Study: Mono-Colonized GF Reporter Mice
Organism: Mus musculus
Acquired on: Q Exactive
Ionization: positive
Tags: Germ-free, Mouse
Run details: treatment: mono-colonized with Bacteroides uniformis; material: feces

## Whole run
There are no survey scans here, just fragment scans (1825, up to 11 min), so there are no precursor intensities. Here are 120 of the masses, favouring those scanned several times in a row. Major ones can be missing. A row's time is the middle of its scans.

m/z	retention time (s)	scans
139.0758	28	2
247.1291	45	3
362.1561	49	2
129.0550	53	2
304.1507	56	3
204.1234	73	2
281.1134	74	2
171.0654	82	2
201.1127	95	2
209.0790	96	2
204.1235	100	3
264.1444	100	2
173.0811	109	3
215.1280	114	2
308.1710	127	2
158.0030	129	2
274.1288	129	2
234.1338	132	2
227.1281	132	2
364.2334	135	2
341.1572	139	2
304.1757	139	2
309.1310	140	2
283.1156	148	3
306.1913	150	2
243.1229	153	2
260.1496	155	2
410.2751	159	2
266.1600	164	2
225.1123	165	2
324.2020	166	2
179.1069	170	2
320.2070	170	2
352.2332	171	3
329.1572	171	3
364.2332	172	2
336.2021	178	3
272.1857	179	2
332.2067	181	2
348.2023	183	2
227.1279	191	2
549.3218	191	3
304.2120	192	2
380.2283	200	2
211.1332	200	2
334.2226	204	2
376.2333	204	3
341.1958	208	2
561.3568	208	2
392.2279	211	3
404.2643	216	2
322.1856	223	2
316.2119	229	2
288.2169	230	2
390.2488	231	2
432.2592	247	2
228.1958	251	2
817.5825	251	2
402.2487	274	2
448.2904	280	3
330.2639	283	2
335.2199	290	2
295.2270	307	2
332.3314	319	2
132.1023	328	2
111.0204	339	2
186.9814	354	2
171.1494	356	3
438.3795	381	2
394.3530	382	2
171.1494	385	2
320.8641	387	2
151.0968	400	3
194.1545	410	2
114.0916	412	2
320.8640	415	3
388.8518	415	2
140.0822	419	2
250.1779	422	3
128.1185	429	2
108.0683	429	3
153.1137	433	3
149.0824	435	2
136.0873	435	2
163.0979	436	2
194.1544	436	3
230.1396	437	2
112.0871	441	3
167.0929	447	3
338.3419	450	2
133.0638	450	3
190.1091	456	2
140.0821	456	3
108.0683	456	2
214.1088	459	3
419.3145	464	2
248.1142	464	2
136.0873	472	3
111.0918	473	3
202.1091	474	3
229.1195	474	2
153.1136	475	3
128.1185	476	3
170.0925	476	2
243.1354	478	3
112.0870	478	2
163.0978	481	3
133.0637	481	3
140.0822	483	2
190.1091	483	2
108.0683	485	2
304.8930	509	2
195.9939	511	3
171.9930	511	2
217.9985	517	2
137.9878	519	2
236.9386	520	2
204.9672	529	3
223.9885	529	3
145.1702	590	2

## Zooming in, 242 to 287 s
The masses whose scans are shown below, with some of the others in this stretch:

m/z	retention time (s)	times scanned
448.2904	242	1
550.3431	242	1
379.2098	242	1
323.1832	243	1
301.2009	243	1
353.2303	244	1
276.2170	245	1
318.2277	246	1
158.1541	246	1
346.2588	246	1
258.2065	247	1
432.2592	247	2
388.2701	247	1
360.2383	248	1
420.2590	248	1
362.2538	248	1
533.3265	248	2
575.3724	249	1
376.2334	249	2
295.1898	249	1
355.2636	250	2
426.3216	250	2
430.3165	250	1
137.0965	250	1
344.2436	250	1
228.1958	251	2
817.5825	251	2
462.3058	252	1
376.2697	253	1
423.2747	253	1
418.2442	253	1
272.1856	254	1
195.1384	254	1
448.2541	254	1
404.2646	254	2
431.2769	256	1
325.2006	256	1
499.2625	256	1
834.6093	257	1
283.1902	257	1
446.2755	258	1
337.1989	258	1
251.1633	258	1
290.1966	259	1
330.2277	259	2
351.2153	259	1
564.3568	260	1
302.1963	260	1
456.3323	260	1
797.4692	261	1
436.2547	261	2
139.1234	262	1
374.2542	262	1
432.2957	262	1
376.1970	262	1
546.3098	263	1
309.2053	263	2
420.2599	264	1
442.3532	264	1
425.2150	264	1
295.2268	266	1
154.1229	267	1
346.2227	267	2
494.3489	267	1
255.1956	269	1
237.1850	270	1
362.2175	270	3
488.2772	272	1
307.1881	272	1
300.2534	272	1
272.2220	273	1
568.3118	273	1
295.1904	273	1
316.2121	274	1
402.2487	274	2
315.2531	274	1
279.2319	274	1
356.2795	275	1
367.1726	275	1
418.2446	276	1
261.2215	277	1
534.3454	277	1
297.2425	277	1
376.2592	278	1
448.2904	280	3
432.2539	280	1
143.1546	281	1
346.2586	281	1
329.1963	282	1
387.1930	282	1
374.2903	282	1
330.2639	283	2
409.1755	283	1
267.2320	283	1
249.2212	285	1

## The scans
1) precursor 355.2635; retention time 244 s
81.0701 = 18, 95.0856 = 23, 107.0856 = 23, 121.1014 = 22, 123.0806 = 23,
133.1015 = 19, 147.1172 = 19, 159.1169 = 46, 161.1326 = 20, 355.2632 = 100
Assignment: Ion formula probably C24H35O2+. Confidence 0.80.
Fragment ions:
  81.0701 C6H9+
  95.0856 C7H11+
  107.0856 C8H11+
  133.1015 C10H13+
  147.1172 C11H15+
  159.1169 C12H15+
  161.1326 C12H17+
  355.2632 precursor

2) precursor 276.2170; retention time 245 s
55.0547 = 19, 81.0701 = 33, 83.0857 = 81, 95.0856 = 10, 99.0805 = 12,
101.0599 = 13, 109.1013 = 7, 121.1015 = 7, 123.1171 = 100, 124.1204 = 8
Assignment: Ion C14H30NO4+, likely [M+NH4]+ of C14H26O4; structure open. Confidence 0.96.
Fragment ions:
  55.0547 C4H7+
  81.0701 C6H9+
  83.0857 C6H11+
  95.0856 C7H11+
  99.0805 C6H11O+
  101.0599 C5H9O2+
  109.1013 C8H13+
  123.1171 C9H15+

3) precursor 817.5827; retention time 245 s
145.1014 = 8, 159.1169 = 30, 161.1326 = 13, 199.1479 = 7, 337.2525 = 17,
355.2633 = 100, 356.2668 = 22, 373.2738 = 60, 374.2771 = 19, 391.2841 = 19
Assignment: Ion formula C48H81O10+; adduct and structure open. Confidence 1.00. Class: Steroids and steroid derivatives.
Fragment ions:
  145.1014 C11H13+
  159.1169 C12H15+
  161.1326 C12H17+
  199.1479 C15H19+
  337.2525 C24H33O+
  355.2633 C24H35O2+
  373.2738 C24H37O3+
  391.2841 C24H39O4+

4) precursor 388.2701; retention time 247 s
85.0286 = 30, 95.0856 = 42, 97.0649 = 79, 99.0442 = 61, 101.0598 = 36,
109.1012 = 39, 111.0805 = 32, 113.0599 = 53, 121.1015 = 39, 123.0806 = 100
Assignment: Ion formula C20H38NO6+; adduct and structure open. Confidence 0.93.
Fragment ions:
  85.0286 C4H5O2+
  95.0856 C7H11+
  97.0649 C6H9O+
  99.0442 C5H7O2+
  101.0598 C5H9O2+
  109.1012 C8H13+
  111.0805 C7H11O+
  113.0599 C6H9O2+

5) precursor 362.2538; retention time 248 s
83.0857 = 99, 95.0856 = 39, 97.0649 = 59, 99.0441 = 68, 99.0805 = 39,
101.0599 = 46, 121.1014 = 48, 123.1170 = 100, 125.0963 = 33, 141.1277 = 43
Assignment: Ion C18H36NO6+, likely [M+NH4]+ of C18H32O6; structure open. Confidence 0.95.
Fragment ions:
  83.0857 C6H11+
  95.0856 C7H11+
  97.0649 C6H9O+
  99.0441 C5H7O2+
  99.0805 C6H11O+
  101.0599 C5H9O2+
  123.1170 C9H15+
  125.0963 C8H13O+
  141.1277 C9H17O+

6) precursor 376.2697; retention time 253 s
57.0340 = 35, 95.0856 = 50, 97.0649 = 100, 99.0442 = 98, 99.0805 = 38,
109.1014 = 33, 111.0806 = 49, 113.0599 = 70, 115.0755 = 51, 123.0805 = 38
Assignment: Ion C19H38NO6+, likely [M+NH4]+ of C19H34O6; structure open. Confidence 0.91.
Fragment ions:
  57.0340 C3H5O+
  95.0856 C7H11+
  97.0649 C6H9O+
  99.0442 C5H7O2+
  99.0805 C6H11O+
  109.1014 C8H13+
  111.0806 C7H11O+
  113.0599 C6H9O2+
  115.0755 C6H11O2+

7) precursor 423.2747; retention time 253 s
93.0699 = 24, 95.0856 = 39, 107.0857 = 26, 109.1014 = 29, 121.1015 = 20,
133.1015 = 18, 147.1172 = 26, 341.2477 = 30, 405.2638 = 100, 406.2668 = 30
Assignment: Ion C24H39O6+, likely [M+H]+ of C24H38O6; structure open. Confidence 0.92.
Fragment ions:
  93.0699 C7H9+
  95.0856 C7H11+
  107.0857 C8H11+
  109.1014 C8H13+
  133.1015 C10H13+
  147.1172 C11H15+
  341.2477 C23H33O2+
  405.2638 C24H37O5+ (loss of H2O)

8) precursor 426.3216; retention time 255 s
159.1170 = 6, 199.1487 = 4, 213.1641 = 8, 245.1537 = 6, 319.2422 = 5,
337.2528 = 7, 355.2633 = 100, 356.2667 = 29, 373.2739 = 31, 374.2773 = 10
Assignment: Putatively cholic acid (C24H40O5, [M+NH4]+): C1CC2C3C(O)CC4CC(O)CCC4(C)C3CC(O)C2(C)C1C(C)CCC(=O)O. Belongs to Lipids and lipid-like molecules / Steroids and steroid derivatives.
Fragment ions:
  159.1170 C12H15+
  199.1487 C15H19+
  213.1641 C16H21+
  337.2528 C24H33O+
  355.2633 C24H35O2+
  373.2739 C24H37O3+ (loss of 2 H2O + NH3)

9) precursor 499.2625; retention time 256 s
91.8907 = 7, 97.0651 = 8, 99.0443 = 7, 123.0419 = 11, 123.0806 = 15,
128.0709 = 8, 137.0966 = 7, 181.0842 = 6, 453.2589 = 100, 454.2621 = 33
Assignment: Precursor loses CH2O2 to 453.2589. By mass alone: 137.0966 C9H13O+, 128.0709 C6H10NO2+, 99.0443 C5H7O2+, 97.0651 C6H9O+.

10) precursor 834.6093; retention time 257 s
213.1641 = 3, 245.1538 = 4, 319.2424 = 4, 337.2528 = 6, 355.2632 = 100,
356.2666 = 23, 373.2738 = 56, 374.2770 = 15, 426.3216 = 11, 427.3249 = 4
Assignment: Ion formula C48H84NO10+; adduct and structure open. Confidence 0.95.
Fragment ions:
  319.2424 C24H31+
  337.2528 C24H33O+
  355.2632 C24H35O2+
  373.2738 C24H37O3+
  426.3216 C24H44NO5+

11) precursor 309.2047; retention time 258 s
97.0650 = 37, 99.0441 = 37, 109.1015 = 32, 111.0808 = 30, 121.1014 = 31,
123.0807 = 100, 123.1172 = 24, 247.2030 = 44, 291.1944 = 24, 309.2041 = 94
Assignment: Precursor loses H2O to 291.1944. By mass alone: 123.1172 C9H15+, 111.0808 C7H11O+, 109.1015 C8H13+, 99.0441 C5H7O2+, 97.0650 C6H9O+.

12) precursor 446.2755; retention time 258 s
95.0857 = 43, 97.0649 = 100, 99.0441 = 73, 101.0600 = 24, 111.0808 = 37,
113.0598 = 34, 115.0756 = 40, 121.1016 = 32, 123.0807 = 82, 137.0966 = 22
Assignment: Ion C22H40NO8+, likely [M+NH4]+ of C22H36O8; structure open. Confidence 0.76.
Fragment ions:
  95.0857 C7H11+
  97.0649 C6H9O+
  99.0441 C5H7O2+
  101.0600 C5H9O2+
  111.0808 C7H11O+
  113.0598 C6H9O2+
  115.0756 C6H11O2+
  137.0966 C9H13O+

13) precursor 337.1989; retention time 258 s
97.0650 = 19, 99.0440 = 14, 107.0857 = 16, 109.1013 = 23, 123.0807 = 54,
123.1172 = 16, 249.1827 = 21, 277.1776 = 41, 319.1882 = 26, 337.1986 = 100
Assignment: Ion formula C17H30NaO5+; adduct and structure open. This ion alone may not settle the call. Confidence 0.96.
Fragment ions:
  97.0650 C6H9O+
  99.0440 C5H7O2+
  107.0857 C8H11+
  109.1013 C8H13+
  123.1172 C9H15+
  249.1827 C14H26NaO2+ (loss of C3H4O3)
  277.1776 C15H26NaO3+ (loss of C2H4O2)
  319.1882 C17H28NaO4+ (loss of H2O)
  337.1986 precursor

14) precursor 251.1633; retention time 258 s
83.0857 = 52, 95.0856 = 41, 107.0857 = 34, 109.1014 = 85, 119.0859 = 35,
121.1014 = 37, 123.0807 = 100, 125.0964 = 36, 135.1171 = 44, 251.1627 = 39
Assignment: Ion C15H23O3+, likely [M+H]+ of C15H22O3; structure open. Confidence 0.75.
Fragment ions:
  83.0857 C6H11+
  95.0856 C7H11+
  107.0857 C8H11+
  109.1014 C8H13+
  119.0859 C9H11+
  125.0964 C8H13O+
  135.1171 C10H15+
  251.1627 precursor

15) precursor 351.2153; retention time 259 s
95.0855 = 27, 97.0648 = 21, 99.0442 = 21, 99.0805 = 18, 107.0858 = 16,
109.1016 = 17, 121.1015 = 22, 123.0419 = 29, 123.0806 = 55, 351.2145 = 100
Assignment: By mass alone: 109.1016 C8H13+, 107.0858 C8H11+, 99.0805 C6H11O+, 99.0442 C5H7O2+, 97.0648 C6H9O+, 95.0855 C7H11+. Tentative formulas, best first: C18H32NaO5+, score 0.14.

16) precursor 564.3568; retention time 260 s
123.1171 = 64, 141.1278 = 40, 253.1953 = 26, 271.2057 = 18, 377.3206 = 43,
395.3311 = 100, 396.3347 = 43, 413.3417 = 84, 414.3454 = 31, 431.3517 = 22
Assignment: Ion C28H54NO8S+, likely [M+NH4]+ of C28H50O8S; structure open.

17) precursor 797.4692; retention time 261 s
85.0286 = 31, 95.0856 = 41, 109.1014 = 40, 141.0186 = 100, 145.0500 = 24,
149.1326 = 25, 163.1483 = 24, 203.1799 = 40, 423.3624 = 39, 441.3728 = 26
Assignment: [M+H]+ of C42H68O14; a weak lead is Soyasaponin III, CC1(C)CC(O)C2(C)CCC3(C)C(=CCC4C5(C)CCC(OC6OC(C(=O)O)C(O)C(O)C6OC6OC(CO)C(O)C(O)C6O)C(C)(CO)C5CCC43C)C2C1 or something close to it. Confidence 0.52.
Ranked candidates for C42H68O14 [M+H]+:
  0.29 Soyasaponin III, CC1(C)CC(O)C2(C)CCC3(C)C(=CCC4C5(C)CCC(OC6OC(C(=O)O)C(O)C(O)C6OC6OC(CO)C(O)C(O)C6O)C(C)(CO)C5CCC43C)C2C1
  0.71 other
Fragment ions:
  85.0286 C4H5O2+
  95.0856 C7H11+
  109.1014 C8H13+
  141.0186 C6H5O4+
  145.0500 C6H9O4+
  149.1326 C11H17+
  163.1483 C12H19+
  203.1799 C15H23+
  423.3624 C30H47O+
  441.3728 C30H49O2+

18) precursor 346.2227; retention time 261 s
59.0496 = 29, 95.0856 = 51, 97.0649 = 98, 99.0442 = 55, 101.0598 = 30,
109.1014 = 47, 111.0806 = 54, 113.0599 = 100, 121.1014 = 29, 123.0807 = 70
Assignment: Ion C17H32NO6+, likely [M+NH4]+ of C17H28O6; structure open. Confidence 0.86.
Fragment ions:
  59.0496 C3H7O+
  95.0856 C7H11+
  97.0649 C6H9O+
  99.0442 C5H7O2+
  101.0598 C5H9O2+
  109.1014 C8H13+
  111.0806 C7H11O+
  113.0599 C6H9O2+

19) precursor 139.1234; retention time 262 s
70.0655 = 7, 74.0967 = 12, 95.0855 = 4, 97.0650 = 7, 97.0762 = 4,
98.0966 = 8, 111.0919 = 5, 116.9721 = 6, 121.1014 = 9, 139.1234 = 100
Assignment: Ion formula probably C8H15N2+. This spectrum alone may not be enough to confirm it. Confidence 0.80.
Fragment ions:
  70.0655 C4H8N+ (loss of C4H7N)
  74.0967 C4H12N+ (loss of C4H3N)
  95.0855 C7H11+ (loss of CH4N2)
  97.0762 C5H9N2+ (loss of C3H6)
  98.0966 C6H12N+ (loss of C2H3N)
  111.0919 C6H11N2+ (loss of C2H4)
  139.1234 precursor

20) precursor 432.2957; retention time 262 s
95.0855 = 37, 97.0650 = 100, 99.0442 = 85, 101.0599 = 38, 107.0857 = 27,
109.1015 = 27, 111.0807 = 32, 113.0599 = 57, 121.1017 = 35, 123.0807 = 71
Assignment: Ion formula C22H42NO7+; adduct and structure open. Confidence 0.93.
Fragment ions:
  95.0855 C7H11+
  97.0650 C6H9O+
  99.0442 C5H7O2+
  101.0599 C5H9O2+
  107.0857 C8H11+
  109.1015 C8H13+
  111.0807 C7H11O+
  113.0599 C6H9O2+

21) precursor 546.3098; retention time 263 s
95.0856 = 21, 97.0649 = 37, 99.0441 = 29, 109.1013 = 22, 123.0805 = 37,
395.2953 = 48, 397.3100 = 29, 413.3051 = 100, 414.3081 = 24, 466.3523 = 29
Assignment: Ion formula probably C27H48NO8S+. Confidence 0.79.
Fragment ions:
  95.0856 C7H11+
  97.0649 C6H9O+
  99.0441 C5H7O2+
  109.1013 C8H13+
  466.3523 C27H48NO5+ (loss of SO3)

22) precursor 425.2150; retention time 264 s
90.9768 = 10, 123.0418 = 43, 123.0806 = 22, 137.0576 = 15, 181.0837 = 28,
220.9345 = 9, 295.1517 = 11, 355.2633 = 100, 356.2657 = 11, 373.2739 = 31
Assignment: Ion formula probably C20H34NaO8+. A better scan would help confirm this. Much of the strong signal is not assigned to this ion.

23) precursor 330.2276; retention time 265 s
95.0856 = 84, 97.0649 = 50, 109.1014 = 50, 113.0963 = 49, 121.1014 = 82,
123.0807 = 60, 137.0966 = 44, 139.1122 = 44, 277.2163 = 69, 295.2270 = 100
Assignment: Ion C17H32NO5+, likely [M+NH4]+ of C17H28O5; structure open. A better scan would help confirm this. Confidence 0.90.
Fragment ions:
  95.0856 C7H11+
  97.0649 C6H9O+
  109.1014 C8H13+
  113.0963 C7H13O+
  137.0966 C9H13O+
  139.1122 C9H15O+

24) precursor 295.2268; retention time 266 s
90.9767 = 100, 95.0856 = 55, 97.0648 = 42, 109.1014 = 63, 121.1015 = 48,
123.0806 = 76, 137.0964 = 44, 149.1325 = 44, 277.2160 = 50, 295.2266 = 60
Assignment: Ion formula C18H31O3+; adduct and structure open. Confidence 1.00.
Fragment ions:
  95.0856 C7H11+
  97.0648 C6H9O+
  109.1014 C8H13+
  137.0964 C9H13O+
  149.1325 C11H17+
  277.2160 C18H29O2+ (loss of H2O)
  295.2266 precursor

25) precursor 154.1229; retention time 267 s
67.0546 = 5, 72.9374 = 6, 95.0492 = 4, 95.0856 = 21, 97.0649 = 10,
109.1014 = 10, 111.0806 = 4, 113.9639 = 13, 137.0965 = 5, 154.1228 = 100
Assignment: Ion formula probably C9H16NO+. Confidence 0.79.
Fragment ions:
  67.0546 C5H7+ (loss of C4H9NO)
  95.0492 C6H7O+ (loss of C3H9N)
  95.0856 C7H11+ (loss of C2H5NO)
  97.0649 C6H9O+ (loss of C3H7N)
  109.1014 C8H13+ (loss of CH3NO)
  111.0806 C7H11O+ (loss of C2H5N)
  137.0965 C9H13O+ (loss of NH3)
  154.1228 precursor

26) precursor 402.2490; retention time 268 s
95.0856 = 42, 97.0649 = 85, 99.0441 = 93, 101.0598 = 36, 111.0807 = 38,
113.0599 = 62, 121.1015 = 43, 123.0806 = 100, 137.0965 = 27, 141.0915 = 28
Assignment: Ion formula probably C20H36NO7+. Confidence 0.80.
Fragment ions:
  95.0856 C7H11+
  97.0649 C6H9O+
  99.0441 C5H7O2+
  101.0598 C5H9O2+
  111.0807 C7H11O+
  113.0599 C6H9O2+
  137.0965 C9H13O+
  141.0915 C8H13O2+

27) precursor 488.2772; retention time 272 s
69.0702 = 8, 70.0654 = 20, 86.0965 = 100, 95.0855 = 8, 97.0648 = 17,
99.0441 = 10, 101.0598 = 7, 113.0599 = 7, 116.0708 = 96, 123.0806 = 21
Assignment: Ion formula probably C26H38N3O6+. Confidence 0.80. Class: Carboxylic acids and derivatives. A better scan would help confirm this.
Fragment ions:
  69.0702 C5H9+
  70.0654 C4H8N+
  86.0965 C5H12N+
  95.0855 C7H11+
  97.0648 C6H9O+
  99.0441 C5H7O2+
  101.0598 C5H9O2+
  113.0599 C6H9O2+
  116.0708 C5H10NO2+

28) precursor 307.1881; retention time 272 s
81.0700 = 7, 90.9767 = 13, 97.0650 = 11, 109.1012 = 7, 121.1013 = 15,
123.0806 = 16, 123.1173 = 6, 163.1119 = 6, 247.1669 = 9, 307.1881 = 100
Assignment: Ion formula probably C16H28NaO4+. Confidence 0.57.
Fragment ions:
  81.0700 C6H9+
  97.0650 C6H9O+
  109.1012 C8H13+
  123.1173 C9H15+
  163.1119 C11H15O+
  247.1669 C14H24NaO2+ (loss of C2H4O2)
  307.1881 precursor

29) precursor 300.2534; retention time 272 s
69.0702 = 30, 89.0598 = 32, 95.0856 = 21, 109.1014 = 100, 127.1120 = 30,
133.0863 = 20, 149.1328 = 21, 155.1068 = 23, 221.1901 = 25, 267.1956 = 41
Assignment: Ion C17H34NO3+, likely [M+NH4]+ of C17H30O3; structure open. Confidence 0.77.
Fragment ions:
  69.0702 C5H9+
  95.0856 C7H11+
  109.1014 C8H13+
  127.1120 C8H15O+
  149.1328 C11H17+
  155.1068 C9H15O2+
  221.1901 C15H25O+

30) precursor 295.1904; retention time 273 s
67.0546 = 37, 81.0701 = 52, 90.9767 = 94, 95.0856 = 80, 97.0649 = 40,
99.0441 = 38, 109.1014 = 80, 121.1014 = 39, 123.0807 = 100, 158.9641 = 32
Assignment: Ion formula probably C17H27O4+. Confidence 0.76.
Fragment ions:
  67.0546 C5H7+
  81.0701 C6H9+
  95.0856 C7H11+
  97.0649 C6H9O+
  99.0441 C5H7O2+
  109.1014 C8H13+

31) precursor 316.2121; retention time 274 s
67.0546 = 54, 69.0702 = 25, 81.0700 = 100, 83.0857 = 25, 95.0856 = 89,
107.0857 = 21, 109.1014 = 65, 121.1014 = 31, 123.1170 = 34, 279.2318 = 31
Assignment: Ion C16H30NO5+, likely [M+NH4]+ of C16H26O5; structure open. Confidence 0.82.
Fragment ions:
  67.0546 C5H7+
  69.0702 C5H9+
  81.0700 C6H9+
  83.0857 C6H11+
  95.0856 C7H11+
  107.0857 C8H11+
  109.1014 C8H13+
  123.1170 C9H15+

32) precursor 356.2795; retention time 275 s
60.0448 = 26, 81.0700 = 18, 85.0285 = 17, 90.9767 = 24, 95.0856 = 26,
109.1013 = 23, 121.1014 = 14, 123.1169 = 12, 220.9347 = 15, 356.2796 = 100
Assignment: Ion C20H38NO4+, likely [M+H]+ of C20H37NO4; structure open. Confidence 0.72.
Fragment ions:
  60.0448 C2H6NO+
  81.0700 C6H9+
  85.0285 C4H5O2+
  95.0856 C7H11+
  109.1013 C8H13+
  123.1169 C9H15+
  356.2796 precursor

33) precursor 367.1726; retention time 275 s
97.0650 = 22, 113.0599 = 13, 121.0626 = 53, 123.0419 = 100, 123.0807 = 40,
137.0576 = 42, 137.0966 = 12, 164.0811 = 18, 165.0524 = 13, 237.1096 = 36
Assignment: Ion C17H28NaO7+, likely [M+Na]+ of C17H28O7; structure open. Confidence 0.74.
Fragment ions:
  97.0650 C6H9O+
  113.0599 C6H9O2+
  121.0626 C6H10NaO+
  123.0419 C5H8NaO2+
  137.0576 C6H10NaO2+
  137.0966 C9H13O+
  165.0524 C7H10NaO3+
  237.1096 C11H18NaO4+

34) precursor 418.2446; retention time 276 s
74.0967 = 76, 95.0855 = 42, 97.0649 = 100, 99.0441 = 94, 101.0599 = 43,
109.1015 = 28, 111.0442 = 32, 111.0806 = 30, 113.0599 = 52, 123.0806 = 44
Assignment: Ion formula probably C20H36NO8+. Confidence 0.77.
Fragment ions:
  95.0855 C7H11+
  97.0649 C6H9O+
  99.0441 C5H7O2+
  101.0599 C5H9O2+
  109.1015 C8H13+
  111.0442 C6H7O2+
  111.0806 C7H11O+
  113.0599 C6H9O2+

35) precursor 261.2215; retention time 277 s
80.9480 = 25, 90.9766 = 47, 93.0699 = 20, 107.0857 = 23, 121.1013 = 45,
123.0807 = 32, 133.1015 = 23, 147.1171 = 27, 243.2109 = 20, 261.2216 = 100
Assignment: Ion formula C18H29O+; adduct and structure open. Confidence 1.00.
Fragment ions:
  93.0699 C7H9+
  107.0857 C8H11+
  133.1015 C10H13+
  147.1171 C11H15+
  243.2109 C18H27+ (loss of H2O)
  261.2216 precursor

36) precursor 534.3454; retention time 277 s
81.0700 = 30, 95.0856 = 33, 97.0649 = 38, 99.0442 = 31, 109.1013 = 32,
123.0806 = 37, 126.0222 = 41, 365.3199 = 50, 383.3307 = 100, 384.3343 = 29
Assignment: By mass alone: 109.1013 C8H13+, 99.0442 C5H7O2+, 97.0649 C6H9O+, 95.0856 C7H11+, 81.0700 C6H9+.

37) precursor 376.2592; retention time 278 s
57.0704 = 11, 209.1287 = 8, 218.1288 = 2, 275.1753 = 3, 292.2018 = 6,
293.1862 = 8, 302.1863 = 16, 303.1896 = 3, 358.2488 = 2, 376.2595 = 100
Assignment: [M+H]+ of C21H33N3O3, probably CC(C)(C)C(=O)Nc1cc(NC(=O)C(C)(C)C)cc(NC(=O)C(C)(C)C)c1. Confidence 0.75.
Ranked candidates for C21H33N3O3 [M+H]+:
  0.75 CC(C)(C)C(=O)Nc1cc(NC(=O)C(C)(C)C)cc(NC(=O)C(C)(C)C)c1
  0.25 other
Fragment ions:
  57.0704 C4H9+ (piece *C(C)(C)C)
  209.1287 C11H17N2O2+
  218.1288 C12H16N3O+
  275.1753 C16H23N2O2+ (piece *c1cc(NC(=O)C(C)(C)C)cc(NC(=O)C(C)(C)C)c1)
  292.2018 C16H26N3O2+ (piece *Nc1cc(NC(=O)C(C)(C)C)cc(NC(=O)C(C)(C)C)c1)
  293.1862 C16H25N2O3+ (loss of C5H9N)
  302.1863 C17H24N3O2+ (loss of C4H10O)
  358.2488 C21H32N3O2+ (loss of H2O)
  376.2595 precursor

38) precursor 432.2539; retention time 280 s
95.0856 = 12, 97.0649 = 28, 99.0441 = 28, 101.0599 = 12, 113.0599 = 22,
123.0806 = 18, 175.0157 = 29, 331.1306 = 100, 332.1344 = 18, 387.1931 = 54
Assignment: By mass alone: 113.0599 C6H9O2+, 101.0599 C5H9O2+, 97.0649 C6H9O+, 95.0856 C7H11+.

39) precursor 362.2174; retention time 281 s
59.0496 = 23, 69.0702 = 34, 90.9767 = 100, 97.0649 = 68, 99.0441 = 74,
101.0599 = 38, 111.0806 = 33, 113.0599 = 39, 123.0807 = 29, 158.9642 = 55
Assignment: Ion C17H32NO7+, likely [M+NH4]+ of C17H28O7; structure open. Confidence 0.75.
Fragment ions:
  59.0496 C3H7O+
  69.0702 C5H9+
  97.0649 C6H9O+
  99.0441 C5H7O2+
  101.0599 C5H9O2+
  111.0806 C7H11O+
  113.0599 C6H9O2+

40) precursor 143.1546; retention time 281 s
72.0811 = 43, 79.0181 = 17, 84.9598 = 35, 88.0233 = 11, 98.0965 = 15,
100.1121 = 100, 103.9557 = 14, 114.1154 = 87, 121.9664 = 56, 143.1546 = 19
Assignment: Ion C8H19N2+, likely [M+H]+ of C8H18N2; structure open. Confidence 0.80.
Fragment ions:
  72.0811 C4H10N+ (loss of C4H9N)
  98.0965 C6H12N+ (loss of C2H7N)
  100.1121 C6H14N+ (loss of C2H5N)
  143.1546 precursor

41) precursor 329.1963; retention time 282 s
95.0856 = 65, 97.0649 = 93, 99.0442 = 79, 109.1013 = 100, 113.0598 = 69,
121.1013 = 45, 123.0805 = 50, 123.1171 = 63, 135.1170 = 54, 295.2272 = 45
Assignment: Ion formula probably C17H29O6+. Confidence 0.80.
Fragment ions:
  95.0856 C7H11+
  97.0649 C6H9O+
  99.0442 C5H7O2+
  109.1013 C8H13+
  113.0598 C6H9O2+
  123.1171 C9H15+
  135.1170 C10H15+

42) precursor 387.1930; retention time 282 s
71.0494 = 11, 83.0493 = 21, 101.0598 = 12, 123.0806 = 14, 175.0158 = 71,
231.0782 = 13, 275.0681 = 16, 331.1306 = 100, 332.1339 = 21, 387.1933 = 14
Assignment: Ion formula probably C21H27N2O5+. Confidence 0.75.
Fragment ions:
  71.0494 C4H7O+
  83.0493 C5H7O+
  101.0598 C5H9O2+
  275.0681 C13H11N2O5+
  331.1306 C17H19N2O5+ (loss of C4H8)
  387.1933 precursor

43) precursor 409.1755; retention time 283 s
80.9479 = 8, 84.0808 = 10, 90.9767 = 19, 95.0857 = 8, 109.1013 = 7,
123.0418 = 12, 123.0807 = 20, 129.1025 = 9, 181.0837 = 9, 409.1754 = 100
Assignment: Ion formula probably C21H26N2NaO5+. This ion alone may not settle the call. Confidence 0.56.
Fragment ions:
  84.0808 C5H10N+
  95.0857 C7H11+
  109.1013 C8H13+
  123.0418 C5H8NaO2+
  129.1025 C6H13N2O+
  181.0837 C8H14NaO3+
  409.1754 precursor

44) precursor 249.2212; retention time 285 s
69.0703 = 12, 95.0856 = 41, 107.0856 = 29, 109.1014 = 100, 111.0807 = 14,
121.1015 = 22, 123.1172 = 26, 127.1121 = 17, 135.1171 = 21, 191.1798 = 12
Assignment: Ion formula C17H29O+; adduct and structure open. Confidence 1.00.
Fragment ions:
  69.0703 C5H9+
  95.0856 C7H11+
  107.0856 C8H11+
  109.1014 C8H13+
  111.0807 C7H11O+
  123.1172 C9H15+
  127.1121 C8H15O+
  135.1171 C10H15+
  191.1798 C14H23+ (loss of C3H6O)

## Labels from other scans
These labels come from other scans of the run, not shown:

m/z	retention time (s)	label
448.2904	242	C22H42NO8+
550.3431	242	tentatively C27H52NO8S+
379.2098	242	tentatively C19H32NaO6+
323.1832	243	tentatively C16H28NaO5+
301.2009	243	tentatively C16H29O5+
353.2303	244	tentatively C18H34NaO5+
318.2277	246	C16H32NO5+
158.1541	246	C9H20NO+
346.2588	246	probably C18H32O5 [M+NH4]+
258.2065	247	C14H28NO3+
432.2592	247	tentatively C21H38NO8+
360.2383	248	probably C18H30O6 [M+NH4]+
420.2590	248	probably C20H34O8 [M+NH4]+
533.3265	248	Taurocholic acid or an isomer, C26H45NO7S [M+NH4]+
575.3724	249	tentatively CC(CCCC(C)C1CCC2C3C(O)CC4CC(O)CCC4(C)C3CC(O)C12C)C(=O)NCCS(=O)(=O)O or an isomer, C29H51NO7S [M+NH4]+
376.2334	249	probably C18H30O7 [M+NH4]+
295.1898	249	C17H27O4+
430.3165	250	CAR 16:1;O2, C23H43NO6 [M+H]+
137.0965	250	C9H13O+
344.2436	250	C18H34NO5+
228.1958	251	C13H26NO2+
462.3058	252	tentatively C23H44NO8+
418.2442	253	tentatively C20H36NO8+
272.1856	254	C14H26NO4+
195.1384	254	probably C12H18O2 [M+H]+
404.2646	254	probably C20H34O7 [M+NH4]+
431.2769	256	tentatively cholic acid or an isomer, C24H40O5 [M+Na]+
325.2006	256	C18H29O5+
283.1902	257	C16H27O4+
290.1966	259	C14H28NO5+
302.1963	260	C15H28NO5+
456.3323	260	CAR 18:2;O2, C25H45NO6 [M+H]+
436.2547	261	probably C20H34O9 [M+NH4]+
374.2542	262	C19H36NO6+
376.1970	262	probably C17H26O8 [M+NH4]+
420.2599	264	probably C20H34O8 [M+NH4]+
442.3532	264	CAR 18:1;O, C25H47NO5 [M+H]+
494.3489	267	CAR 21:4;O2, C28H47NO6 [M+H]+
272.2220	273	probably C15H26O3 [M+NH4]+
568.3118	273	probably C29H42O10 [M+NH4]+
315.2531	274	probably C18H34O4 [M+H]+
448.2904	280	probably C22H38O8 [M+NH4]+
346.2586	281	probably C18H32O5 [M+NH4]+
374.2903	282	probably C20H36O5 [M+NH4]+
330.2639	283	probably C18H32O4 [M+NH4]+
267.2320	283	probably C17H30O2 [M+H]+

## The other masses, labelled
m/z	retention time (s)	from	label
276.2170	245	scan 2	probably C14H26O4 [M+NH4]+
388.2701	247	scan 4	C20H38NO6+
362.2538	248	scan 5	probably C18H32O6 [M+NH4]+
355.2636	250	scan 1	tentatively C24H35O2+
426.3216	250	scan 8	putatively cholic acid, C24H40O5 [M+NH4]+
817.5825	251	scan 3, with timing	probably [2M+H]+ of the molecule that gives 426.3216 (putatively cholic acid)
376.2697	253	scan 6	probably C19H34O6 [M+NH4]+
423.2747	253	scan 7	probably C24H38O6 [M+H]+
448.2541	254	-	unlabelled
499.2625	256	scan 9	unlabelled
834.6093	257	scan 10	C48H84NO10+
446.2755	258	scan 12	probably C22H36O8 [M+NH4]+
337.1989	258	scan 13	probably C17H30NaO5+
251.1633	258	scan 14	probably C15H22O3 [M+H]+
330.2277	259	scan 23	probably C17H28O5 [M+NH4]+
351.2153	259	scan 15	unlabelled
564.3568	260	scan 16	probably C28H50O8S [M+NH4]+
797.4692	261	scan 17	tentatively Soyasaponin III or an isomer, C42H68O14 [M+H]+
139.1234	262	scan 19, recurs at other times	tentatively C8H15N2+ (perhaps background, or a peak's tail)
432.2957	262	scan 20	C22H42NO7+
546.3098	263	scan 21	tentatively C27H48NO8S+
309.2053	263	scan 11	unlabelled
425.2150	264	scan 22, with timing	probably [M+Na]+ of the molecule that gives 420.2599 (C20H34O8)
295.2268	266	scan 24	C18H31O3+
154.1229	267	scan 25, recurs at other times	tentatively C9H16NO+ (perhaps background, or a peak's tail)
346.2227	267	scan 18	probably C17H28O6 [M+NH4]+
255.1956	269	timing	probably [M+H]+ of the molecule that gives 272.2220 (C15H26O3)
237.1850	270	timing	probably [M+H-H2O]+ of the molecule that gives 272.2220 (C15H26O3)
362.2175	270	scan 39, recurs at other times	probably C17H28O7 [M+NH4]+ (perhaps background, or a peak's tail)
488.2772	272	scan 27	tentatively C26H38N3O6+
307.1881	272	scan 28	tentatively C16H28NaO4+
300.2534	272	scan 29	probably C17H30O3 [M+NH4]+
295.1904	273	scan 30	tentatively C17H27O4+
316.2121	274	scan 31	probably C16H26O5 [M+NH4]+
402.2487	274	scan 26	tentatively C20H36NO7+
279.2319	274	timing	probably [M+H-2H2O]+ of the molecule that gives 315.2531 (C18H34O4)
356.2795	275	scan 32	probably C20H37NO4 [M+H]+
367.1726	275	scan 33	probably C17H28O7 [M+Na]+
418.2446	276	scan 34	tentatively C20H36NO8+
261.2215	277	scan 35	C18H29O+
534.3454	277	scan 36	unlabelled
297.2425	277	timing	probably [M+H-H2O]+ of the molecule that gives 315.2531 (C18H34O4)
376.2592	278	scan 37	likely CC(C)(C)C(=O)Nc1cc(NC(=O)C(C)(C)C)cc(NC(=O)C(C)(C)C)c1, C21H33N3O3 [M+H]+, usually a lab contaminant
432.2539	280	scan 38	unlabelled
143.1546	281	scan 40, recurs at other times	probably C8H18N2 [M+H]+ (perhaps background, or a peak's tail)
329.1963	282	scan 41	tentatively C17H29O6+
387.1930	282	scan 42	tentatively C21H27N2O5+
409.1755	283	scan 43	tentatively C21H26N2NaO5+
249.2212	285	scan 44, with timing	probably [M+H-H2O]+ of the molecule that gives 267.2320 (C17H30O2)

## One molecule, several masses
- At 250 s, 2 masses probably come from one molecule, putatively cholic acid (C24H40O5): 426.3216 [M+NH4]+ and 817.5825 [2M+H]+.
- At 264 s, 2 masses probably come from one molecule, C20H34O8: 420.2599 [M+NH4]+ and 425.2150 [M+Na]+.
- At 273 s, 3 masses probably come from one molecule, C15H26O3: 272.2220 [M+NH4]+, 255.1956 [M+H]+ and 237.1850 [M+H-H2O]+.
- At 274 s, 3 masses probably come from one molecule, C18H34O4: 315.2531 [M+H]+, 297.2425 [M+H-H2O]+ and 279.2319 [M+H-2H2O]+.
- At 283 s, 2 masses probably come from one molecule, C17H30O2: 267.2320 [M+H]+ and 249.2212 [M+H-H2O]+.